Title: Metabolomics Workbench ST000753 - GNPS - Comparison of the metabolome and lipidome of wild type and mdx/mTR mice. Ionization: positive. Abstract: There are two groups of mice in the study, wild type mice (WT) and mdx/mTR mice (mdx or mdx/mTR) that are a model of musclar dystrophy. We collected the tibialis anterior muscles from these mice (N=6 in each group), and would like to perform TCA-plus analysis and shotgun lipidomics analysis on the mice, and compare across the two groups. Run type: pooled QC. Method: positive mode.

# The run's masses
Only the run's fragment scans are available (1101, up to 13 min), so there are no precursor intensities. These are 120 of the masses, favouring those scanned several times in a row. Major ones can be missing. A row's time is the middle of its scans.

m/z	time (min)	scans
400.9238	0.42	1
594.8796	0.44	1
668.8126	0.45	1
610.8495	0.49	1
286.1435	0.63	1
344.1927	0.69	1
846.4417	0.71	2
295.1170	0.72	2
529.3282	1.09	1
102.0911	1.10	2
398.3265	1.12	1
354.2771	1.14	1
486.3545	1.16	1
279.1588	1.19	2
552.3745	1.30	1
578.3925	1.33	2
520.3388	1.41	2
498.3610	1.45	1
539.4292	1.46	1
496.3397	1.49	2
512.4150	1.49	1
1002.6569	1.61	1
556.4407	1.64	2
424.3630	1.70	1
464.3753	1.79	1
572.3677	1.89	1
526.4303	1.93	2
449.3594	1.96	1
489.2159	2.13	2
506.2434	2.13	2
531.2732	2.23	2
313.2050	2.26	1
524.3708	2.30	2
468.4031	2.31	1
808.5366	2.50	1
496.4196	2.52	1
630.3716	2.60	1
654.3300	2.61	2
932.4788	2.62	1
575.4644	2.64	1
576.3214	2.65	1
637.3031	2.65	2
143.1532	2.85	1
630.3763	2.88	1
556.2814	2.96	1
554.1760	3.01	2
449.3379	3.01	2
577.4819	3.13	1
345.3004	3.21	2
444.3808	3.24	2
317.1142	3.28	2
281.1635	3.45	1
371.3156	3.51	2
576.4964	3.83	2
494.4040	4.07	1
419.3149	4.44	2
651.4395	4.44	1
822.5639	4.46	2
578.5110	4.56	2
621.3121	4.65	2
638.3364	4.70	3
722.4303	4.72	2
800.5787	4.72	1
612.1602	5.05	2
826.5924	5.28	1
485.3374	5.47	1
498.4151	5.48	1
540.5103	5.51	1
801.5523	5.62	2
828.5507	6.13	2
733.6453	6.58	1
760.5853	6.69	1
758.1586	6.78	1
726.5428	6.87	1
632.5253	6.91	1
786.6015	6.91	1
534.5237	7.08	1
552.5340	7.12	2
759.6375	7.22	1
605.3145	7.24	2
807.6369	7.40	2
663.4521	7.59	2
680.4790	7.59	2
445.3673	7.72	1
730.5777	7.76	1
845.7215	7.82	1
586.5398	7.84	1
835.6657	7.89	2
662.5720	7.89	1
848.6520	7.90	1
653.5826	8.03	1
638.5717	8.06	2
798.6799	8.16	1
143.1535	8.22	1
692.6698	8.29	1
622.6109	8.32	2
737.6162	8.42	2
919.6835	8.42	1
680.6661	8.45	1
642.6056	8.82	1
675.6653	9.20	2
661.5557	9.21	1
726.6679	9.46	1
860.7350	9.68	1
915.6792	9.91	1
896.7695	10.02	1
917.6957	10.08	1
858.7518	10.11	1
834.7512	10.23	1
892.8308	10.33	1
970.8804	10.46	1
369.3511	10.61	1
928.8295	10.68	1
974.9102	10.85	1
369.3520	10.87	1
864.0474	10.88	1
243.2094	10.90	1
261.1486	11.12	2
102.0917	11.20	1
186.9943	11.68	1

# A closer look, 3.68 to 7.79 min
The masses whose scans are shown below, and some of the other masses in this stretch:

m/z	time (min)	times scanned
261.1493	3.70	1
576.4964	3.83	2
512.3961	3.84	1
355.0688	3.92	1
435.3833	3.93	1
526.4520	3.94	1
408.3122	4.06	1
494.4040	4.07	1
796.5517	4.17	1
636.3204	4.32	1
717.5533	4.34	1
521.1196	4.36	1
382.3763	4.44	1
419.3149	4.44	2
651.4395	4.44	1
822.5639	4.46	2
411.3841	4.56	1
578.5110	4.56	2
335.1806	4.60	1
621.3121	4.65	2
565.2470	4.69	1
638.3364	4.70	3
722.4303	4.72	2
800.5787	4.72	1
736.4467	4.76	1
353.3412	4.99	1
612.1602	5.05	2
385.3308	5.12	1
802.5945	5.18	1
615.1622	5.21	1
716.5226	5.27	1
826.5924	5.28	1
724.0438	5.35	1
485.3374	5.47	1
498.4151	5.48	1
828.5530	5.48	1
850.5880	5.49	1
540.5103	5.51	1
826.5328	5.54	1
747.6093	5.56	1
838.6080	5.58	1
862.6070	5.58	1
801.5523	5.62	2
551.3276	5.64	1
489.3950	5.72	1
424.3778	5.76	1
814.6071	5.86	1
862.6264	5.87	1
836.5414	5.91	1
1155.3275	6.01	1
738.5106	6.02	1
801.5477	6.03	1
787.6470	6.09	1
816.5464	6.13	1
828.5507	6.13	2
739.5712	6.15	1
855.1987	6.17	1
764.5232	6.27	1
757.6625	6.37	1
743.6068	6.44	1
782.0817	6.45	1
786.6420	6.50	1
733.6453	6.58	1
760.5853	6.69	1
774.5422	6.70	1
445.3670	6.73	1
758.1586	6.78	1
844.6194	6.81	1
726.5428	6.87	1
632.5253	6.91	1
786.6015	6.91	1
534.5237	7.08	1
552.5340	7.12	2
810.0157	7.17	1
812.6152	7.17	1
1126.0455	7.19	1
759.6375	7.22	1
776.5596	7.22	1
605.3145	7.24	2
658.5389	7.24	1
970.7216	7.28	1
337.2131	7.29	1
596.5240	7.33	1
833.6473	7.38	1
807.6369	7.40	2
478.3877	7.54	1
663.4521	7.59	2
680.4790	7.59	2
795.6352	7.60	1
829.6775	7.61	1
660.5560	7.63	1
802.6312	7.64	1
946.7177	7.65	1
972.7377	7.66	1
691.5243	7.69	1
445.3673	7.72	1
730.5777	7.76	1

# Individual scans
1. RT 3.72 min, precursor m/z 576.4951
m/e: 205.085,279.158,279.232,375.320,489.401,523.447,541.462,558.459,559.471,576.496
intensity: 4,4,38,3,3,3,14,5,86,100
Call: C36H66NO4+; most likely C36H62O4 as [M+NH4]+. No structure assigned. This scan alone may not settle the call. Confidence 0.83.
Peak formulas, by exact mass: 576.496 precursor; 559.471 C36H63O4+; 541.462 C36H61O3+; 279.232 C18H31O2+; 279.158 C16H23O4+; 205.085 C12H13O3+

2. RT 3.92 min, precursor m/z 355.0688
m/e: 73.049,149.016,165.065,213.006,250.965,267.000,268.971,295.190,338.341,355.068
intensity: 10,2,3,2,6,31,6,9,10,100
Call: Likely siloxane background ion. This scan alone may not settle the call. Confidence 0.93.

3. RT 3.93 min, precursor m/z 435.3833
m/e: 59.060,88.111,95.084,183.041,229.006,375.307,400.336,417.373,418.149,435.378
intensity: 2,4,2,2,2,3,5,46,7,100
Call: Tentative formulas, best first: C28H51O3+, score 0.66. If right, neutral C28H50O3, [M+H]+. Mass differences fit H2O to 417.373.

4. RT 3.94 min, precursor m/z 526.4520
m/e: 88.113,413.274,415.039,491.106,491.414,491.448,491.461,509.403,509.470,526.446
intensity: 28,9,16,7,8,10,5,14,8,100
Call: Mass differences fit H2O + NH3 to 491.414. Low-mass fragments fit 88.113 C5H14N+.

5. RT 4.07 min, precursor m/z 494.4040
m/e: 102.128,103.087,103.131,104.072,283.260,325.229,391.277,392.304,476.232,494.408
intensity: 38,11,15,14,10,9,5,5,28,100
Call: Low-mass fragments fit 103.087 C4H11N2O+, 102.128 C6H16N+.

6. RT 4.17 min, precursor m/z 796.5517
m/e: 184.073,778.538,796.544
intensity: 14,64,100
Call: Best ion formula, uncertain: C44H79NO9P+. Confidence 0.58.
Peak formulas, by exact mass: 796.544 precursor; 778.538 C44H77NO8P+; 184.073 C5H15NO4P+

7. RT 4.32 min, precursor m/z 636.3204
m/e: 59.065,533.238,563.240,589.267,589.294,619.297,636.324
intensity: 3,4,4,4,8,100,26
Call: Unassigned.

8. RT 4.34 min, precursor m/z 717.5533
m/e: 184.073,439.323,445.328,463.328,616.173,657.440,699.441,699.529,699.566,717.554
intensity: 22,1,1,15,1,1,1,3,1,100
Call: Tentative formulas, best first: C39H78N2O7P+, score 0.09.

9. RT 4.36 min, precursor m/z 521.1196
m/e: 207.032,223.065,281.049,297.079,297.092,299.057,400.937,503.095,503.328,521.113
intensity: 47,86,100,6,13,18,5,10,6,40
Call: Likely siloxane background ion. Confidence 0.95.

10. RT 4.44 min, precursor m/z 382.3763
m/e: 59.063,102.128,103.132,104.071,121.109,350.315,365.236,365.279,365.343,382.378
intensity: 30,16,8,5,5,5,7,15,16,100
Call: Low-mass fragments fit 104.071 C4H10NO2+, 102.128 C6H16N+.

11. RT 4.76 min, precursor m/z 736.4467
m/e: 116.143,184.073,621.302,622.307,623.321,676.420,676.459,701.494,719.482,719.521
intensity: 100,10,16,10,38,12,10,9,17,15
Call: Low-mass fragments fit 116.143 C7H18N+.

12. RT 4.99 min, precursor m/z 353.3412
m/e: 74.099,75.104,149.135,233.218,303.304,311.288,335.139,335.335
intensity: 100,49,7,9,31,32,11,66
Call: Best ion formula, uncertain: C23H45O2+.

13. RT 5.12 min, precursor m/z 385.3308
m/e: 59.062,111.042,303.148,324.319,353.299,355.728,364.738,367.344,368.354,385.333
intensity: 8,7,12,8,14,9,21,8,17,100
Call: Composition C23H45O4+; not identified further. This scan alone may not settle the call.

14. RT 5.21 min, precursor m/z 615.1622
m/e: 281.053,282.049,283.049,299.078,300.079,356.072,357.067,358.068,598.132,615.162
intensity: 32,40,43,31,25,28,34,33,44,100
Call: Tentative formulas, best first: C20H31N4O18+, score 0.22.

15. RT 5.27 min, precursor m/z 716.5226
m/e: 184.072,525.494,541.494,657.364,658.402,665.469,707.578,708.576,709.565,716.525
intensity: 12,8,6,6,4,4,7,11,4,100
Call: Best ion formula, uncertain: C39H75NO8P+.

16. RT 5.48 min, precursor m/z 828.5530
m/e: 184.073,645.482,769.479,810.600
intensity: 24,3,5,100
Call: Best ion formula, uncertain: C48H79NO8P+.

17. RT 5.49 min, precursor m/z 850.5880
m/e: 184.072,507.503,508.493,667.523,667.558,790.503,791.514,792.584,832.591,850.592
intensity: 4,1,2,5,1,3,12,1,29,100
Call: Best ion formula, uncertain: C48H85NO9P+.

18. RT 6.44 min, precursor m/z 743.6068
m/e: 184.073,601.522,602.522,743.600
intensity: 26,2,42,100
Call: Composition C42H84N2O6P+; not identified further. This scan alone may not settle the call.

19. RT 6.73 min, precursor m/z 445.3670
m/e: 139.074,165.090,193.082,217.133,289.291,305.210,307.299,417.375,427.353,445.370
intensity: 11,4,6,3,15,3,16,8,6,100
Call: Best ion formula, uncertain: C29H49O3+. The call may need more than this one scan.

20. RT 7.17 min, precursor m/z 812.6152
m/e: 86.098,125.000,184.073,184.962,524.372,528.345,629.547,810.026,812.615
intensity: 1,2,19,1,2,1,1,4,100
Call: Level 3: PC 38:3 | C46H86NO8P | [M+H]+.
Peak formulas, by exact mass: 812.615 precursor; 524.372 C26H55NO7P+; 184.073 C5H15NO4P+; 125.000 C2H6O4P+

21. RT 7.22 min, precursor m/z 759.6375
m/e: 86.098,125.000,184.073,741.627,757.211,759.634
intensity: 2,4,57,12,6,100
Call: [M+H]+ of SM 38:1;O2, C43H87N2O6P (rule-based lipid annotation). Only the total of carbons and double bonds is known.
Peak formulas, by exact mass: 759.634 precursor; 741.627 C43H86N2O5P+; 184.073 C5H15NO4P+; 125.000 C2H6O4P+

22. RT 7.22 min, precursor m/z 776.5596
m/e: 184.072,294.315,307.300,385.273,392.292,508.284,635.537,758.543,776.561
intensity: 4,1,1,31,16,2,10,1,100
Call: Composition C45H79NO7P+; not identified further. Confidence 1.00. Likely class: Glycerophospholipids.
Peak formulas, by exact mass: 776.561 precursor; 508.284 C27H43NO6P+

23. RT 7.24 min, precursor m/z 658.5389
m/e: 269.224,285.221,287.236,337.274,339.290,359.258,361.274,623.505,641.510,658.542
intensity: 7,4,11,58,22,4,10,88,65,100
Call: DG 38:6, C41H68O5, [M+NH4]+; diacylglycerol by its class-specific fragments. Sum composition; the individual chains are not resolved.
Peak formulas, by exact mass: 658.542 precursor; 641.510 C41H69O5+; 623.505 C41H67O4+; 361.274 C23H37O3+; 359.258 C23H35O3+; 339.290 C21H39O3+; 337.274 C21H37O3+; 287.236 C20H31O+; 285.221 C20H29O+

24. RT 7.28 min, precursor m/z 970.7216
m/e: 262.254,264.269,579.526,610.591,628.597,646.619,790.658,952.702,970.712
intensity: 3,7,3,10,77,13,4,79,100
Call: C54H100NO13+; most likely C54H99NO13 as [M+H]+. No structure assigned. Confidence 0.99. Likely class: Sphingolipids.
Peak formulas, by exact mass: 970.712 precursor; 952.702 C54H98NO12+; 790.658 C48H88NO7+; 610.591 C42H76NO+; 264.269 C18H34N+

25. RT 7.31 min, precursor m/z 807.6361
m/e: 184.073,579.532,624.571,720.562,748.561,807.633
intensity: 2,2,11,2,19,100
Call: [M+Na]+ of SM 40:2;O2, C45H89N2O6P. Confidence 0.99.
Peak formulas, by exact mass: 807.633 precursor; 748.561 C42H80NNaO6P+; 720.562 C41H80NNaO5P+

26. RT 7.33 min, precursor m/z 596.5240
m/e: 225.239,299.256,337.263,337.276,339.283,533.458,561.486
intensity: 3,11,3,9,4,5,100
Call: Best ion formula, uncertain: C36H70NO5+.
Peak formulas, by exact mass: 561.486 C36H65O4+; 533.458 C34H61O4+; 337.276 C21H37O3+; 299.256 C18H35O3+

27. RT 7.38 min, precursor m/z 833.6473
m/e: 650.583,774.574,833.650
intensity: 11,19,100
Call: [M+Na]+ of SM 42:3;O2, C47H91N2O6P. Confidence 0.97.
Peak formulas, by exact mass: 833.650 precursor; 774.574 C44H82NNaO6P+

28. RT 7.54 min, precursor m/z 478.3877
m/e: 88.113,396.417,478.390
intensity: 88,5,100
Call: Composition C29H52NO4+; not identified further. Confidence 0.97.
Peak formulas, by exact mass: 478.390 precursor; 88.113 C5H14N+

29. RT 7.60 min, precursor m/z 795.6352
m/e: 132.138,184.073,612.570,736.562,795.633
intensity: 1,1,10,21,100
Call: C44H89N2NaO6P+; most likely C44H89N2O6P as [M+Na]+. No structure assigned. Confidence 0.95. Likely class: Sphingolipids.
Peak formulas, by exact mass: 795.633 precursor; 736.562 C41H80NNaO6P+; 132.138 C7H18NO+

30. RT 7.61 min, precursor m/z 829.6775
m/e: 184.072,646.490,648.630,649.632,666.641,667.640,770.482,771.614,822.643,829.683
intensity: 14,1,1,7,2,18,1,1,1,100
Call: Tentatively the lipid SM 42:2;O3 (C47H93N2O7P, [M+H]+). Confidence 0.61.
Peak formulas, by exact mass: 829.683 precursor; 667.640 C46H83O2+; 649.632 C46H81O+; 648.630 C42H82NO3+; 184.072 C5H15NO4P+

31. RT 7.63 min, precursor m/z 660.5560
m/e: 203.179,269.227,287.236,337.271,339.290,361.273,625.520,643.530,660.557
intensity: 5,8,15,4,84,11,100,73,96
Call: DG 18:1_20:4, C41H70O5, [M+NH4]+; diacylglycerol by its class-specific fragments.
Peak formulas, by exact mass: 660.557 precursor; 643.530 C41H71O5+; 625.520 C41H69O4+; 361.273 C23H37O3+; 339.290 C21H39O3+; 287.236 C20H31O+; 269.227 C20H29+; 203.179 C15H23+

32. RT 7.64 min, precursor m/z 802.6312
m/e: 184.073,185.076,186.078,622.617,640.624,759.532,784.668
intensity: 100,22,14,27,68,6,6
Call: Level 3: PC 37:1 | C45H88NO8P | [M+H]+. Only the total of carbons and double bonds is known.
Peak formulas, by exact mass: 640.624 C40H82NO4+; 184.073 C5H15NO4P+

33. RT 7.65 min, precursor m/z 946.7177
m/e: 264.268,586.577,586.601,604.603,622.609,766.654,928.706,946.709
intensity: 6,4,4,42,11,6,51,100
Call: Tentative: Hex2Cer 18:1;O2/22:0 (C52H99NO13, [M+H]+). (dihexosylceramide).
Peak formulas, by exact mass: 946.709 precursor; 928.706 C52H98NO12+; 766.654 C46H88NO7+; 604.603 C40H78NO2+; 264.268 C18H34N+

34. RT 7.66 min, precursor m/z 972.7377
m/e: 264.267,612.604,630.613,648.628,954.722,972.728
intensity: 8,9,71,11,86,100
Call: [M+H]+ of Hex2Cer 18:1;O2/24:1, C54H101NO13; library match, given at the level the spectrum supports. (dihexosylceramide).
Peak formulas, by exact mass: 972.728 precursor; 954.722 C54H100NO12+; 264.267 C18H34N+

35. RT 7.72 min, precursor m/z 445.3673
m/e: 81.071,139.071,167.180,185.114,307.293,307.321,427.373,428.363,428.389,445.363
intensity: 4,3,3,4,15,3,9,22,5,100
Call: Low-mass fragments fit 167.180 C12H23+, 81.071 C6H9+.

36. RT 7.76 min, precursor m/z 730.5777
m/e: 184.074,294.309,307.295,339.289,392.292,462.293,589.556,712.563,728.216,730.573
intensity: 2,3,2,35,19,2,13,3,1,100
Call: Composition C41H81NO7P+; not identified further. Confidence 1.00.
Peak formulas, by exact mass: 730.573 precursor; 712.563 C41H79NO6P+; 589.556 C39H73O3+; 339.289 C21H39O3+; 184.074 C5H15NO4P+

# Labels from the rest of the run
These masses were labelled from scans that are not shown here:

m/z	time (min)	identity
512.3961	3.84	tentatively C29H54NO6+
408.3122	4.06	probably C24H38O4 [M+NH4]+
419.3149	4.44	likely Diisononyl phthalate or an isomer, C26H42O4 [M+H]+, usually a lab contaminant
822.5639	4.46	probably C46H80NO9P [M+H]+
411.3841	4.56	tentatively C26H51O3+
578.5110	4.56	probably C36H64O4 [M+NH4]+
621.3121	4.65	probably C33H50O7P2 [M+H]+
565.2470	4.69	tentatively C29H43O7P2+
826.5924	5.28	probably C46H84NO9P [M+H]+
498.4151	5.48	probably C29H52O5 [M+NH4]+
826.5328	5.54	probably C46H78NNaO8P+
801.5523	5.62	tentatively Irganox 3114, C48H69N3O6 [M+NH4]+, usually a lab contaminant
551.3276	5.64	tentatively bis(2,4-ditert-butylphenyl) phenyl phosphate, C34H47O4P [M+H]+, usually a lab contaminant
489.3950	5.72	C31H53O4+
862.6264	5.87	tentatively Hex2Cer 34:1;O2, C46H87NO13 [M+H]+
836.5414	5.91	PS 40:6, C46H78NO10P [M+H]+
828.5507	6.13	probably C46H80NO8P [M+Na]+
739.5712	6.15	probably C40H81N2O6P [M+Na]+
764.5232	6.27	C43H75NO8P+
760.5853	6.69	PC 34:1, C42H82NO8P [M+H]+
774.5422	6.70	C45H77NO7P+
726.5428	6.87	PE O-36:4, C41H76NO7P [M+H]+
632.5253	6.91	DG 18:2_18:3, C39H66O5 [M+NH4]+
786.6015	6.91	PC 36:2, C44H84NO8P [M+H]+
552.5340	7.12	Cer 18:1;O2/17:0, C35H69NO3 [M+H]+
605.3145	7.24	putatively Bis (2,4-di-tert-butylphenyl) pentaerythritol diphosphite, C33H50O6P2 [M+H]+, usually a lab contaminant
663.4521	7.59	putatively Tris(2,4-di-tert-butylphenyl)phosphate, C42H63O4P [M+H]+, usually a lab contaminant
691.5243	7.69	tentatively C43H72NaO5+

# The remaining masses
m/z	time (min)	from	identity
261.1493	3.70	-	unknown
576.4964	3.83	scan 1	probably C36H62O4 [M+NH4]+
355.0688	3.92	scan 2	probably a siloxane background ion
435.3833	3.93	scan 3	unknown
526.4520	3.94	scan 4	unknown
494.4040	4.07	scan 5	unknown
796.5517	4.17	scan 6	tentatively C44H79NO9P+
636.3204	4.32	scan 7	unknown
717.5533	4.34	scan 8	unknown
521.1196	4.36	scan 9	probably a siloxane background ion
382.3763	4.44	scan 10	unknown
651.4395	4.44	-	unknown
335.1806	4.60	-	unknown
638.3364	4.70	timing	probably [M+NH4]+ of the molecule that gives 621.3121 (C33H50O7P2)
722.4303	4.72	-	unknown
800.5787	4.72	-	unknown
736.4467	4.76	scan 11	unknown
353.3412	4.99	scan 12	tentatively C23H45O2+
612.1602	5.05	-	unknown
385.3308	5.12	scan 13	probably C23H45O4+
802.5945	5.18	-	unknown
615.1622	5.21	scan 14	unknown
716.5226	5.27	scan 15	tentatively C39H75NO8P+
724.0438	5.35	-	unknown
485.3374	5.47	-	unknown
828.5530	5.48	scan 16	tentatively C48H79NO8P+
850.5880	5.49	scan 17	tentatively C48H85NO9P+
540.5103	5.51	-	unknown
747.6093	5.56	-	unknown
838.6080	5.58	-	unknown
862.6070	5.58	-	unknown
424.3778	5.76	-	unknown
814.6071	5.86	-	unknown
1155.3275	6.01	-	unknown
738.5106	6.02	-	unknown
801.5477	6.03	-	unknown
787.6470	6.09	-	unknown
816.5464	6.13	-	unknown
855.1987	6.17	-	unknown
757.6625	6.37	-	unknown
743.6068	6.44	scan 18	probably C42H84N2O6P+
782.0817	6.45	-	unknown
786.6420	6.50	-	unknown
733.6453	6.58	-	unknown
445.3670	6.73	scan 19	tentatively C29H49O3+
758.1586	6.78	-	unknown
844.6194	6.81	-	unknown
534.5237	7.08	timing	probably [M+H-H2O]+ of the molecule that gives 552.5340 (Cer 18:1;O2/17:0)
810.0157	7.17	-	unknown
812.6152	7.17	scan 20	PC 38:3, C46H86NO8P [M+H]+
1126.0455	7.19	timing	probably [2M+Na]+ of the molecule that gives 552.5340 (Cer 18:1;O2/17:0)
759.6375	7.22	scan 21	SM 38:1;O2, C43H87N2O6P [M+H]+
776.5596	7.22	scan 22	C45H79NO7P+
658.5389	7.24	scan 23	DG 38:6, C41H68O5 [M+NH4]+
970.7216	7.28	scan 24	probably C54H99NO13 [M+H]+
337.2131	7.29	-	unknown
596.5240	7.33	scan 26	tentatively C36H70NO5+
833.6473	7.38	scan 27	SM 42:3;O2, C47H91N2O6P [M+Na]+
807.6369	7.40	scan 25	SM 40:2;O2, C45H89N2O6P [M+Na]+
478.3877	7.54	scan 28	C29H52NO4+
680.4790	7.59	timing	probably [M+NH4]+ of the molecule that gives 663.4521 (putatively Tris(2,4-di-tert-butylphenyl)phosphate), usually a lab contaminant
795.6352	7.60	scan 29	probably C44H89N2O6P [M+Na]+
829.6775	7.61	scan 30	tentatively SM 42:2;O3, C47H93N2O7P [M+H]+
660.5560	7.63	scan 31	DG 18:1_20:4, C41H70O5 [M+NH4]+
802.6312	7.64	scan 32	PC 37:1, C45H88NO8P [M+H]+
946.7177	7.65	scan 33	tentatively Hex2Cer 18:1;O2/22:0 or an isomer, C52H99NO13 [M+H]+
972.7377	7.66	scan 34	putatively Hex2Cer 18:1;O2/24:1, C54H101NO13 [M+H]+
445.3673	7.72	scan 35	unknown
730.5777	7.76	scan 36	C41H81NO7P+

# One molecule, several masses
- At 4.65 min, 2 masses probably come from one molecule, C33H50O7P2: 621.3121 [M+H]+ and 638.3364 [M+NH4]+.
- At 7.12 min, 3 masses probably come from one molecule, Cer 18:1;O2/17:0 (C35H69NO3): 552.5340 [M+H]+, 534.5237 [M+H-H2O]+ and 1126.0455 [2M+Na]+.
- At 7.59 min, 2 masses probably come from one molecule, putatively Tris(2,4-di-tert-butylphenyl)phosphate (C42H63O4P), usually a lab contaminant: 663.4521 [M+H]+ and 680.4790 [M+NH4]+.